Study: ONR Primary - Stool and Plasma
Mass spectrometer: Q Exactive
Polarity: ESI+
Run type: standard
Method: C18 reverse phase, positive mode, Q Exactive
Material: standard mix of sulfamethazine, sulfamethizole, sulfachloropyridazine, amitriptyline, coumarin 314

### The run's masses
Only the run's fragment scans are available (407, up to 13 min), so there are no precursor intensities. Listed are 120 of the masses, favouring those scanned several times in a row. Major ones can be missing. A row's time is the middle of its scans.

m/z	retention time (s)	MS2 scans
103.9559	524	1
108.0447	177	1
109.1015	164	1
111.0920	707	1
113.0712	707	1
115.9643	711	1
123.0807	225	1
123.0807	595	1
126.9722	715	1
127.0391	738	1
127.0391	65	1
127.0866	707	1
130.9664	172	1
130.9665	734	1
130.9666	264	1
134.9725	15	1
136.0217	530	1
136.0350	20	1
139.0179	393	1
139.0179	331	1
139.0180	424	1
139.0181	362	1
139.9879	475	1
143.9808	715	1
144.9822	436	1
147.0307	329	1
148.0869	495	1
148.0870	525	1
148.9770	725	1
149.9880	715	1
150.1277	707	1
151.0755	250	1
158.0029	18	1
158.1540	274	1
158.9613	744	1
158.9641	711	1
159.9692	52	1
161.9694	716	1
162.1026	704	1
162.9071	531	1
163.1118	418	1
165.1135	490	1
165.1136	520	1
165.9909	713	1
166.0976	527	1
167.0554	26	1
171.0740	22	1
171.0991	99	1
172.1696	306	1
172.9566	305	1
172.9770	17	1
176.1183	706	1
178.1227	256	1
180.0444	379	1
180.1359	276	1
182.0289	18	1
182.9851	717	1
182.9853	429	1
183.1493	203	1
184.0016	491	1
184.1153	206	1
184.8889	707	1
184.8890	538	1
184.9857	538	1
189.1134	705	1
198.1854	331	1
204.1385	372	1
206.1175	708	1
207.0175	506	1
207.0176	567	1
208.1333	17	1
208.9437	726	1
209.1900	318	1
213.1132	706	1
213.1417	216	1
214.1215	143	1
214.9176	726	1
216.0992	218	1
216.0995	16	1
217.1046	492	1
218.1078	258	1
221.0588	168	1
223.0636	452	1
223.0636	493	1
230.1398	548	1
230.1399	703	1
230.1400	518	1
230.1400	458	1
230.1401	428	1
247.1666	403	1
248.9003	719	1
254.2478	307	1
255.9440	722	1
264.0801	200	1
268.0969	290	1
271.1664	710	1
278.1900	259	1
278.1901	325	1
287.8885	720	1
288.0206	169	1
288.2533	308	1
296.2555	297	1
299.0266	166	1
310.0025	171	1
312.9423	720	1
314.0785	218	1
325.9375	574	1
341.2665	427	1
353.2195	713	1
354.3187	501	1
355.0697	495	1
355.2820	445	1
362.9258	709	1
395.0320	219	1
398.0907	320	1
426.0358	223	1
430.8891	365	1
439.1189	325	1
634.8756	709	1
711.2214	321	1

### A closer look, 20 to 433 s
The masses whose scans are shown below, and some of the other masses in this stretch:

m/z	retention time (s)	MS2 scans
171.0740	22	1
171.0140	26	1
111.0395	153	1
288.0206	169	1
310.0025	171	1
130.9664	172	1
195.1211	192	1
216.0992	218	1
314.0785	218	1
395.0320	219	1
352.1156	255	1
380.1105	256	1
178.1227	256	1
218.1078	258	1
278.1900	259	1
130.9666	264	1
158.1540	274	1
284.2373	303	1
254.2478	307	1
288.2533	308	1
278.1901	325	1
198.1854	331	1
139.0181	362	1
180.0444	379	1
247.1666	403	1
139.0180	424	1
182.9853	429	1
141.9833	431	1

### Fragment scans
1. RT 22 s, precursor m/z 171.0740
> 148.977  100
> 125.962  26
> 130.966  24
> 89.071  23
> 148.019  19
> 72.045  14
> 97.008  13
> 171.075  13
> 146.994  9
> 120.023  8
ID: No formula scored well. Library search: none.

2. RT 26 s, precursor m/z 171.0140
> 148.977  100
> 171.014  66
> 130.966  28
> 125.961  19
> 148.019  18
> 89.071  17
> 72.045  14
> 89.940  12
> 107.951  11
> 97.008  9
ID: No formula scored well. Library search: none.

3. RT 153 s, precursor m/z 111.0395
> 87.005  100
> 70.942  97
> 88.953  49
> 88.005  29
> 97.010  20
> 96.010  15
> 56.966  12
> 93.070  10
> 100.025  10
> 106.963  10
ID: No formula scored well. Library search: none.

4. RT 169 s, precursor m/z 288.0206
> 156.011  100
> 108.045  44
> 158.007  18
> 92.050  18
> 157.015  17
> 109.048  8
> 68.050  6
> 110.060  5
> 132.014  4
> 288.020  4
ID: [M+H]+ of C10H10ClN3O3S; best candidate, uncertain: Cc1onc(NS(=O)(=O)c2ccc(N)cc2)c1Cl. Confidence 0.67.
Assigned peaks:
  288.020: C10H11ClN3O3S+ precursor
  156.011: C6H6NO2S+
  110.060: C6H8NO+
  108.045: C6H6NO+
  92.050: C6H6N+
  68.050: C4H6N+
Ranked candidates for C10H10ClN3O3S [M+H]+:
  Cc1onc(NS(=O)(=O)c2ccc(N)cc2)c1Cl (0.67)
  other (0.33)

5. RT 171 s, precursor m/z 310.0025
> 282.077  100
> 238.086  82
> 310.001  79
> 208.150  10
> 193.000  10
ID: Appears at about the same time as scan 4, and the two masses fit one molecule, C10H10ClN3O3S, as [M+H]+ there and [M+Na]+ here. The ion is then C10H10ClN3NaO3S+.

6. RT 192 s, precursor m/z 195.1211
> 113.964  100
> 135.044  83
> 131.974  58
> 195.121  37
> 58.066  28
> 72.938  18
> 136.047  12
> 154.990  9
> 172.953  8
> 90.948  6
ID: Ion formula C11H16NO2+; adduct and structure open. The selected precursor is its M+1 isotope peak.

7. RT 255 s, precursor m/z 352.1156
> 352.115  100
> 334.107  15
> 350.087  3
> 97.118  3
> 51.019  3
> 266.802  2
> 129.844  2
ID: Tentative composition C18H19NNaO5+. This scan alone may not settle the call. Confidence 0.77.
Assigned peaks:
  352.115: C18H19NNaO5+ precursor
  334.107: C18H17NNaO4+ (loss of H2O)

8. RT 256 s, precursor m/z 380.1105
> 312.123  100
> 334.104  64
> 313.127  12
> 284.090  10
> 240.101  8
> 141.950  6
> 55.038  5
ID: Candidate ion formulas, none certain: C19H19NNaO6+, score 0.29. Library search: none.

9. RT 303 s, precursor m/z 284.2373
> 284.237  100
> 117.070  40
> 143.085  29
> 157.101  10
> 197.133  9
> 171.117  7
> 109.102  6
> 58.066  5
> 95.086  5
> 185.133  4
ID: C20H30N+; most likely C20H29N as [M+H]+. No structure assigned. Confidence 0.89.
Assigned peaks:
  284.237: C20H30N+ precursor
  197.133: C15H17+ (loss of C5H13N)
  185.133: C14H17+ (loss of C6H13N)
  171.117: C13H15+
  157.101: C12H13+
  143.085: C11H11+
  117.070: C9H9+
  109.102: C8H13+
  95.086: C7H11+
  58.066: C3H8N+
Ranked candidates for C20H29N [M+H]+:
  CN(C)CCC=C1c2ccccc2CCC2CCCCC12 (0.28)
  other (0.72)

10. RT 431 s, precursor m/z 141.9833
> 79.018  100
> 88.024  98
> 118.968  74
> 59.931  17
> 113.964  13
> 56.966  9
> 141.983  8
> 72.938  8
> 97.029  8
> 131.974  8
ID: No formula scored well. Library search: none.

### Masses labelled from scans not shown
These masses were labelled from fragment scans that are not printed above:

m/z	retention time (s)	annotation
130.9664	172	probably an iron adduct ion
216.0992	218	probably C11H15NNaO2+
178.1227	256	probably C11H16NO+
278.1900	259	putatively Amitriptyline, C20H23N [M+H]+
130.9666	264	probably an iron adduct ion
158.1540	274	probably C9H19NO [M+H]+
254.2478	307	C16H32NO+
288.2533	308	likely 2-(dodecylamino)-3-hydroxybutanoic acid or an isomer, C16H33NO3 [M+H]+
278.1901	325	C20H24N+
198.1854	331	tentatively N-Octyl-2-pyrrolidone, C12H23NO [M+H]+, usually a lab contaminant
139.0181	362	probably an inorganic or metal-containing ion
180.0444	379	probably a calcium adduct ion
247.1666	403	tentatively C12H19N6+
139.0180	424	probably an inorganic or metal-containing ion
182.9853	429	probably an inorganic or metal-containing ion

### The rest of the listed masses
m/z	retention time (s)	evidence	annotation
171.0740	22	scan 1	unknown
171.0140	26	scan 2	unknown
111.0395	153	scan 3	unknown
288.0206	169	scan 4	tentatively Cc1onc(NS(=O)(=O)c2ccc(N)cc2)c1Cl, C10H10ClN3O3S [M+H]+, often an added standard
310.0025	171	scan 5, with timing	probably [M+Na]+ of the molecule that gives 288.0206 (tentatively Cc1onc(NS(=O)(=O)c2ccc(N)cc2)c1Cl), often an added standard
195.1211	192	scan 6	perhaps an isotope peak of C11H16NO2+
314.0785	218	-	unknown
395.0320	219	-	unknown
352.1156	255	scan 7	tentatively C18H19NNaO5+
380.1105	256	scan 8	unknown
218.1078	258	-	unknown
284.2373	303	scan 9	probably C20H29N [M+H]+
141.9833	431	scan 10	unknown

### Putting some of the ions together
- At 169 s, 2 masses probably come from one molecule, tentatively Cc1onc(NS(=O)(=O)c2ccc(N)cc2)c1Cl (C10H10ClN3O3S), often an added standard: 288.0206 [M+H]+ and 310.0025 [M+Na]+.